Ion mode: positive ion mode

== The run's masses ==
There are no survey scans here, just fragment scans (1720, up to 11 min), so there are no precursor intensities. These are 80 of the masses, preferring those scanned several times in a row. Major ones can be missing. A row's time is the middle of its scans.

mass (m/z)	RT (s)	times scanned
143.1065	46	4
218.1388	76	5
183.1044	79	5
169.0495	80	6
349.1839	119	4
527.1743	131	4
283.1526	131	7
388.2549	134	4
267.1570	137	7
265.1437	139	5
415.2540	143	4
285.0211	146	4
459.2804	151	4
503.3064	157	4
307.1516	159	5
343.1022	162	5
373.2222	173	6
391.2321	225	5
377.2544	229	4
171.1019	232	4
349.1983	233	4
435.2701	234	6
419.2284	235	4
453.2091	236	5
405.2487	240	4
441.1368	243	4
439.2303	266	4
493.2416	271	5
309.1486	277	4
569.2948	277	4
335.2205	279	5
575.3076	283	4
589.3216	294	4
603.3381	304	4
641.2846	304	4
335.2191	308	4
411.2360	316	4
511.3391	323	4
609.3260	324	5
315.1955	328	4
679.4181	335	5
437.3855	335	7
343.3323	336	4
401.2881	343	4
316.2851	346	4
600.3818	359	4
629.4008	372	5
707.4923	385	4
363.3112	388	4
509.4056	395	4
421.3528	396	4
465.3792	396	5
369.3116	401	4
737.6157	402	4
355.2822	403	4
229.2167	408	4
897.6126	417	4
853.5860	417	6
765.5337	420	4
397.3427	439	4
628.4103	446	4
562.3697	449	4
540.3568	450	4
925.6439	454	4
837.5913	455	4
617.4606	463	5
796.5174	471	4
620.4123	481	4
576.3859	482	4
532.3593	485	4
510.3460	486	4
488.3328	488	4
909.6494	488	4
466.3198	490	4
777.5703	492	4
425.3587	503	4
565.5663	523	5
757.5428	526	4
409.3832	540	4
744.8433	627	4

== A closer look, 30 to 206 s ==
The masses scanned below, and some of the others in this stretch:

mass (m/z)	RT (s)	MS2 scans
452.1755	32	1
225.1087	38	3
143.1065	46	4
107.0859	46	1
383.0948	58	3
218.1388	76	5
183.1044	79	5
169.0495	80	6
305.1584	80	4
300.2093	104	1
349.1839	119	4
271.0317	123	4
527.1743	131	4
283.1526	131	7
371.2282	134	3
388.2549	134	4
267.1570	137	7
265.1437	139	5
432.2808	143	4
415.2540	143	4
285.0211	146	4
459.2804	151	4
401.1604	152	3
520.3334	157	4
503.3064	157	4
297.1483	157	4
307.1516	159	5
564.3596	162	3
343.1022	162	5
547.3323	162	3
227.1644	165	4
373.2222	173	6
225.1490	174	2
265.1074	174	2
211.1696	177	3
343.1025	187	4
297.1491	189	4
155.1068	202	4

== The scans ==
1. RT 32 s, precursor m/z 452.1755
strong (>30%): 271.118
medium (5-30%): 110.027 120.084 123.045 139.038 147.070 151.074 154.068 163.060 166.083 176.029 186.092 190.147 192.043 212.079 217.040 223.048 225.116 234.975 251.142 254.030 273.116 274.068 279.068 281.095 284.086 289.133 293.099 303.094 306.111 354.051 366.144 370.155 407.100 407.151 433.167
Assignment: Low-mass fragments fit 123.045 C7H7O2+.

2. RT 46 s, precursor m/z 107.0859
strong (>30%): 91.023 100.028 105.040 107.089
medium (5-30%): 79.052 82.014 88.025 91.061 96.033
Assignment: Composition C8H11+; not identified further. This scan alone may not settle the call. Some main peaks are unassigned, so the spectrum may be mixed.

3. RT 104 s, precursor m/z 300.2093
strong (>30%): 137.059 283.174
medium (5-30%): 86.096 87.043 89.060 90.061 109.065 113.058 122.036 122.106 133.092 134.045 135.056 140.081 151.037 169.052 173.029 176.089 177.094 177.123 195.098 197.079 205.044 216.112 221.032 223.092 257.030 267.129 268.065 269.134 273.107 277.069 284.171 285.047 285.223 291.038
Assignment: Low-mass fragments fit 109.065 C7H9O+, 89.060 C4H9O2+, 86.096 C5H12N+.

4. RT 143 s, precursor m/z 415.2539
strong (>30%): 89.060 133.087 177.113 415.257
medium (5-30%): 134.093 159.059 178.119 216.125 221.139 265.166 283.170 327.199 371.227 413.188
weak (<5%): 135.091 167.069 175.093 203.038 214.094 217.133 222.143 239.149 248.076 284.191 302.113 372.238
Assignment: [M+H]+ of C18H38O10. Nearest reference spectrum Nonaethylene glycol, OCCOCCOCCOCCOCCOCCOCCOCCOCCO; the fit is partial, so an isomer is as likely. (Organooxygen compounds).
Peak formulas, by exact mass: 89.060 = C4H9O2+; 133.087 = C6H13O3+; 177.113 = C8H17O4+; 221.139 = C10H21O5+ (C8H18O5 lost); 239.149 = C10H23O6+ (C8H16O4 lost); 265.166 = C12H25O6+ (C6H14O4 lost); 371.227 = C16H35O9+ (C2H4O lost); 415.257 = C18H39O10+ (precursor)

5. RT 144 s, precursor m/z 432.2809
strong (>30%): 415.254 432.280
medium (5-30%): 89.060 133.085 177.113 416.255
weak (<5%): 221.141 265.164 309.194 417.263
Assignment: Comes out with scan 4, and together they fit one molecule, C18H38O10, as [M+H]+ there and [M+NH4]+ here. The ion is then C18H42NO10+.
Peak formulas, by exact mass: 89.060 = C4H9O2+; 177.113 = C8H17O4+; 415.254 = C18H39O10+ (NH3 lost); 432.280 = C18H42NO10+ (precursor)

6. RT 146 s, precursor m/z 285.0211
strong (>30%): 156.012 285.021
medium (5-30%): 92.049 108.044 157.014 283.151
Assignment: C10H9ClN4O2S, seen as [M+H]+; assigned to Sulfachloropyridazine, Nc1ccc(S(=O)(=O)Nc2ccc(Cl)nn2)cc1. (p = 0.90). Likely class: Benzene and substituted derivatives.
Candidates for C10H9ClN4O2S [M+H]+, with the chance of each: Sulfachloropyridazine, Nc1ccc(S(=O)(=O)Nc2ccc(Cl)nn2)cc1, p=0.90; Sulfaclozine, Nc1ccc(S(=O)(=O)Nc2cncc(Cl)n2)cc1, p=0.04; other, p=0.06
Peak formulas, by exact mass: 92.049 = C6H6N+ (piece *c1ccc(N)cc1); 108.044 = C6H6NO+ (C4H4ClN3OS lost); 156.012 = C6H6NO2S+ (piece *S(=O)(=O)c1ccc(N)cc1); 285.021 = C10H10ClN4O2S+ (precursor)

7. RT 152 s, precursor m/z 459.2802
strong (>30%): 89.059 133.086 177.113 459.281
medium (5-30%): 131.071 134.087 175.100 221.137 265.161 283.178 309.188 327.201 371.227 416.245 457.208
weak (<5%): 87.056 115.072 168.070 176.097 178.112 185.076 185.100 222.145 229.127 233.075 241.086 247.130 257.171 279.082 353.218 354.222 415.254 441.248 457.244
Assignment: Tentative: decaethylene glycol (C20H42O11, [M+H]+), OCCOCCOCCOCCOCCOCCOCCOCCOCCOCCO, or a close isomer. (Organic oxygen compounds > Organooxygen compounds).
Peak formulas, by exact mass: 89.059 = C4H9O2+; 131.071 = C6H11O3+; 133.086 = C6H13O3+; 177.113 = C8H17O4+; 221.137 = C10H21O5+; 327.201 = C14H31O8+ (C6H12O3 lost); 353.218 = C16H33O8+ (C4H10O3 lost); 371.227 = C16H35O9+ (C4H8O2 lost); 415.254 = C18H39O10+ (C2H4O lost); 459.281 = C20H43O11+ (precursor)

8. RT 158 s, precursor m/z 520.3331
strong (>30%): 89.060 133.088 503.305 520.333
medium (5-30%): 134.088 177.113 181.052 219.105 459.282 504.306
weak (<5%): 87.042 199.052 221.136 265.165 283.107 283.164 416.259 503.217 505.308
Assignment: [M+NH4]+ of C22H46O12, probably undecaethylene glycol, OCCOCCOCCOCCOCCOCCOCCOCCOCCOCCOCCO. (p = 0.83). Likely class: Organooxygen compounds.
Candidates for C22H46O12 [M+NH4]+, with the chance of each: undecaethylene glycol, OCCOCCOCCOCCOCCOCCOCCOCCOCCOCCOCCO, p=0.83; other, p=0.17
Peak formulas, by exact mass: 89.060 = C4H9O2+ (piece *CCOCCO); 177.113 = C8H17O4+ (piece *CCOCCOCCOCCO); 265.165 = C12H25O6+ (piece *CCOCCOCCOCCOCCOCCO); 459.282 = C20H43O11+ (piece *OCCOCCOCCOCCOCCOCCOCCOCCOCCOCCO); 503.305 = C22H47O12+ (NH3 lost); 520.333 = C22H50NO12+ (precursor)

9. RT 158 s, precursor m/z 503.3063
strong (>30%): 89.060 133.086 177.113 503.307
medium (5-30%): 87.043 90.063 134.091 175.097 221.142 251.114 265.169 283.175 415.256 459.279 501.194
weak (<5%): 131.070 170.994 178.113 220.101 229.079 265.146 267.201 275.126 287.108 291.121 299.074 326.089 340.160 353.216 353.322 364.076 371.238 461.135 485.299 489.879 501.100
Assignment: Appears at about the same time as scan 8, and together they fit one molecule, C22H46O12, as [M+NH4]+ there and [M+H]+ here. C22H46O12, seen as [M+H]+; assigned to undecaethylene glycol, OCCOCCOCCOCCOCCOCCOCCOCCOCCOCCOCCO. (p = 0.93). Likely class: Organooxygen compounds.
Candidates for C22H46O12 [M+H]+, with the chance of each: undecaethylene glycol, OCCOCCOCCOCCOCCOCCOCCOCCOCCOCCOCCO, p=0.93; other, p=0.07
Peak formulas, by exact mass: 87.043 = C4H7O2+; 89.060 = C4H9O2+ (piece *CCOCCO); 131.070 = C6H11O3+; 133.086 = C6H13O3+ (piece *CCOCCOCCO); 175.097 = C8H15O4+; 251.114 = C10H19O7+; 283.175 = C12H27O7+ (piece *OCCOCCOCCOCCOCCOCCO); 353.216 = C16H33O8+ (piece *CCOCCOCCOCCOCCOCCOCCOCCO); 459.279 = C20H43O11+ (C2H4O lost); 503.307 = C22H47O12+ (precursor)

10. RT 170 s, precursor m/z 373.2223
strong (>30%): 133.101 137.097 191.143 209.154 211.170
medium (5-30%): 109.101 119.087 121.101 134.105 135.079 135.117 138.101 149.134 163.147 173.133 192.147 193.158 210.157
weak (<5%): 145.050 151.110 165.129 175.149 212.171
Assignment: Ion C19H33O7+, likely [M+H]+ of C19H32O7; structure open. (p = 0.99).
Peak formulas, by exact mass: 109.101 = C8H13+; 121.101 = C9H13+; 133.101 = C10H13+; 135.117 = C10H15+; 137.097 = C9H13O+; 145.050 = C6H9O4+; 163.147 = C12H19+; 173.133 = C13H17+; 191.143 = C13H19O+ (C6H14O6 lost); 193.158 = C13H21O+ (C6H12O6 lost); 209.154 = C13H21O2+ (C6H12O5 lost); 211.170 = C13H23O2+ (C6H10O5 lost)

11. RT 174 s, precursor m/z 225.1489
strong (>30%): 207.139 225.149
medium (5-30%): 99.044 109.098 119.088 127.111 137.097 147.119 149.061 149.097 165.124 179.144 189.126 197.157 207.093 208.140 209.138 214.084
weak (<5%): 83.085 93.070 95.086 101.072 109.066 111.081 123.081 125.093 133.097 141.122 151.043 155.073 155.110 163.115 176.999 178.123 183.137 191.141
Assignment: Composition C13H21O3+; not identified further. (p = 0.99).
Peak formulas, by exact mass: 93.070 = C7H9+ (C6H12O3 lost); 99.044 = C5H7O2+ (C8H14O lost); 111.081 = C7H11O+ (C6H10O2 lost); 123.081 = C8H11O+ (C5H10O2 lost); 137.097 = C9H13O+ (C4H8O2 lost); 149.097 = C10H13O+ (C3H8O2 lost); 179.144 = C12H19O+ (CH2O2 lost); 207.139 = C13H19O2+ (H2O lost); 225.149 = C13H21O3+ (precursor)

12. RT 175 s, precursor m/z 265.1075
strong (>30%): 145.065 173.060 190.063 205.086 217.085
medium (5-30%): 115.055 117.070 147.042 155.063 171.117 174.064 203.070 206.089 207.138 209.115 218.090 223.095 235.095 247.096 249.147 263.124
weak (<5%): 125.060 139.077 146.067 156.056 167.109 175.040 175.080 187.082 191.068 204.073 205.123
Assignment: Composition C14H17O5+; not identified further. (p = 1.00).
Peak formulas, by exact mass: 115.055 = C9H7+ (C5H10O5 lost); 117.070 = C9H9+ (C5H8O5 lost); 145.065 = C10H9O+ (C4H8O4 lost); 173.060 = C11H9O2+ (C3H8O3 lost); 175.040 = C10H7O3+ (C4H10O2 lost); 190.063 = C11H10O3+•; 203.070 = C12H11O3+ (C2H6O2 lost); 205.086 = C12H13O3+ (C2H4O2 lost); 217.085 = C13H13O3+ (CH4O2 lost); 247.096 = C14H15O4+ (H2O lost)

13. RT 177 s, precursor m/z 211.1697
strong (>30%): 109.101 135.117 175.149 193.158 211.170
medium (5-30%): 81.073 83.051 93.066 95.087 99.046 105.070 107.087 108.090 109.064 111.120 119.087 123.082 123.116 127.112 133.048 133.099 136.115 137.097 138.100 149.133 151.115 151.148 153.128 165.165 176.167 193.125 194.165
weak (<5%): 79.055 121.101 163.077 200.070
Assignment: Composition C13H23O2+; not identified further. Possibly formed in the source. (p = 1.00).
Peak formulas, by exact mass: 79.055 = C6H7+ (C7H16O2 lost); 105.070 = C8H9+; 109.064 = C7H9O+ (C6H14O lost); 109.101 = C8H13+ (C5H10O2 lost); 121.101 = C9H13+ (C4H10O2 lost); 127.112 = C8H15O+ (C5H8O lost); 135.117 = C10H15+ (C3H8O2 lost); 137.097 = C9H13O+ (C4H10O lost); 149.133 = C11H17+ (C2H6O2 lost); 151.148 = C11H19+ (C2H4O2 lost); 153.128 = C10H17O+ (C3H6O lost); 175.149 = C13H19+ (2 H2O lost); 193.158 = C13H21O+ (H2O lost); 211.170 = C13H23O2+ (precursor)

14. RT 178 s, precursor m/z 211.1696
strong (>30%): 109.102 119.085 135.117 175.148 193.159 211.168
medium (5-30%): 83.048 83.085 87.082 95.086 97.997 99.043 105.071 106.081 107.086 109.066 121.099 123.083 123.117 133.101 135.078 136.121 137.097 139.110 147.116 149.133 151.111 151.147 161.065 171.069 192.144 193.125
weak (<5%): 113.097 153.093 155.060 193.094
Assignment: Composition C13H23O2+; not identified further. Possibly formed in the source. (p = 1.00).
Peak formulas, by exact mass: 83.048 = C5H7O+ (C8H16O lost); 83.085 = C6H11+ (C7H12O2 lost); 95.086 = C7H11+ (C6H12O2 lost); 105.071 = C8H9+; 107.086 = C8H11+ (C5H12O2 lost); 113.097 = C7H13O+ (C6H10O lost); 123.117 = C9H15+ (C4H8O2 lost); 133.101 = C10H13+; 135.117 = C10H15+ (C3H8O2 lost); 137.097 = C9H13O+ (C4H10O lost); 149.133 = C11H17+ (C2H6O2 lost); 151.111 = C10H15O+ (C3H8O lost); 175.148 = C13H19+ (2 H2O lost); 193.159 = C13H21O+ (H2O lost); 211.168 = C13H23O2+ (precursor)

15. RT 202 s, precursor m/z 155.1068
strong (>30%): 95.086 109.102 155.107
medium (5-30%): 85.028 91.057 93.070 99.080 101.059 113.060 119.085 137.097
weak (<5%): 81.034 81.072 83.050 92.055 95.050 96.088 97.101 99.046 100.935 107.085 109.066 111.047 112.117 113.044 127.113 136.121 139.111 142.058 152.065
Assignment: Composition C9H15O2+; not identified further. (p = 1.00).
Peak formulas, by exact mass: 81.034 = C5H5O+ (C4H10O lost); 85.028 = C4H5O2+ (C5H10 lost); 93.070 = C7H9+ (C2H6O2 lost); 95.050 = C6H7O+ (C3H8O lost); 95.086 = C7H11+ (C2H4O2 lost); 97.101 = C7H13+ (C2H2O2 lost); 99.080 = C6H11O+ (C3H4O lost); 101.059 = C5H9O2+ (C4H6 lost); 107.085 = C8H11+ (CH4O2 lost); 109.102 = C8H13+ (CH2O2 lost); 113.060 = C6H9O2+ (C3H6 lost); 119.085 = C9H11+ (2 H2O lost); 137.097 = C9H13O+ (H2O lost); 155.107 = C9H15O2+ (precursor)

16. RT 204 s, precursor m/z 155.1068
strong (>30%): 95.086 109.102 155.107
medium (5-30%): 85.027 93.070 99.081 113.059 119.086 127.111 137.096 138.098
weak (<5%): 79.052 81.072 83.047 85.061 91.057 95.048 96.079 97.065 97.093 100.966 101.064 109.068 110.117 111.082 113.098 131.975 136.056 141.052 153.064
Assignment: Ion C9H15O2+, likely [M+H]+ of C9H14O2; structure open. (p = 0.90).
Candidates for C9H14O2 [M+H]+, with the chance of each: 5-pent-1-enyloxolan-2-one, CCCC=CC1CCC(=O)O1, p=0.14; 5-(3-methylbut-1-enyl)oxolan-2-one, CC(C)C=CC1CCC(=O)O1, p=0.04; other, p=0.82
Peak formulas, by exact mass: 93.070 = C7H9+ (C2H6O2 lost); 95.048 = C6H7O+ (C3H8O lost); 95.086 = C7H11+ (C2H4O2 lost); 97.065 = C6H9O+ (C3H6O lost); 99.081 = C6H11O+ (C3H4O lost); 109.102 = C8H13+ (CH2O2 lost); 113.059 = C6H9O2+ (C3H6 lost); 119.086 = C9H11+ (2 H2O lost); 137.096 = C9H13O+ (H2O lost); 155.107 = C9H15O2+ (precursor)

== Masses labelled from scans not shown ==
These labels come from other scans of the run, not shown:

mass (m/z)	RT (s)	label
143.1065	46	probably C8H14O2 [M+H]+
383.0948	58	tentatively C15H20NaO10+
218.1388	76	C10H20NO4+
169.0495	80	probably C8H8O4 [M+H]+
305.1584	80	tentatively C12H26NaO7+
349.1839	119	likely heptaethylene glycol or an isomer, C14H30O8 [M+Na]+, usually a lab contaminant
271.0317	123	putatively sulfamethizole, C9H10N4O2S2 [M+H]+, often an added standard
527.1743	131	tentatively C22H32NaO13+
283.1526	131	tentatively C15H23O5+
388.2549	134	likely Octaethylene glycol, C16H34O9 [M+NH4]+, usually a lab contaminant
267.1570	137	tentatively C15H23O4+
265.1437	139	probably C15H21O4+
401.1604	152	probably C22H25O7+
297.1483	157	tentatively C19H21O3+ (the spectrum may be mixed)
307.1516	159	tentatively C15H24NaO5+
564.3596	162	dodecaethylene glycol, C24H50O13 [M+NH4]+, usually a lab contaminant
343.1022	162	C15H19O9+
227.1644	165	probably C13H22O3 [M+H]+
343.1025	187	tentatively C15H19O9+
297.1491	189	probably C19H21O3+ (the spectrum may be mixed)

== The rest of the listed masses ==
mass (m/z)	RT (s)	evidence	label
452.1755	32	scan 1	unlabelled
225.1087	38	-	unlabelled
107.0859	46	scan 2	probably C8H11+ (the spectrum may be mixed)
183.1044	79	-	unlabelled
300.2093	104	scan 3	unlabelled
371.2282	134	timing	probably [M+H]+ of the molecule that gives 388.2549 (likely Octaethylene glycol), usually a lab contaminant
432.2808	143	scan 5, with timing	probably [M+NH4]+ of the molecule that gives 415.2540 (tentatively Nonaethylene glycol or an isomer), usually a lab contaminant
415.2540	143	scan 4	tentatively Nonaethylene glycol or an isomer, C18H38O10 [M+H]+, usually a lab contaminant
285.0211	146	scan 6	Sulfachloropyridazine, C10H9ClN4O2S [M+H]+, often an added standard
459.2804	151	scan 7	tentatively decaethylene glycol or an isomer, C20H42O11 [M+H]+, usually a lab contaminant
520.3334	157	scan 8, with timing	probably [M+NH4]+ of the molecule that gives 503.3064 (undecaethylene glycol), usually a lab contaminant
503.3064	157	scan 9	undecaethylene glycol, C22H46O12 [M+H]+, usually a lab contaminant
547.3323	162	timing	probably [M+H]+ of the molecule that gives 564.3596 (dodecaethylene glycol), usually a lab contaminant
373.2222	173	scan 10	probably C19H32O7 [M+H]+
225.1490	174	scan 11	C13H21O3+
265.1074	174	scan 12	C14H17O5+
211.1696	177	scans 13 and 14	C13H23O2+
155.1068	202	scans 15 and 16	probably C9H14O2 [M+H]+

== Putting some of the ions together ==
- At 134 s, 2 masses probably come from one molecule, likely Octaethylene glycol (C16H34O9), usually a lab contaminant: 388.2549 [M+NH4]+ and 371.2282 [M+H]+.
- At 143 s, 2 masses probably come from one molecule, tentatively Nonaethylene glycol or an isomer (C18H38O10), usually a lab contaminant: 415.2540 [M+H]+ and 432.2808 [M+NH4]+.
- At 157 s, 2 masses probably come from one molecule, undecaethylene glycol (C22H46O12), usually a lab contaminant: 503.3064 [M+H]+ and 520.3334 [M+NH4]+.
- At 162 s, 2 masses probably come from one molecule, dodecaethylene glycol (C24H50O13), usually a lab contaminant: 564.3596 [M+NH4]+ and 547.3323 [M+H]+.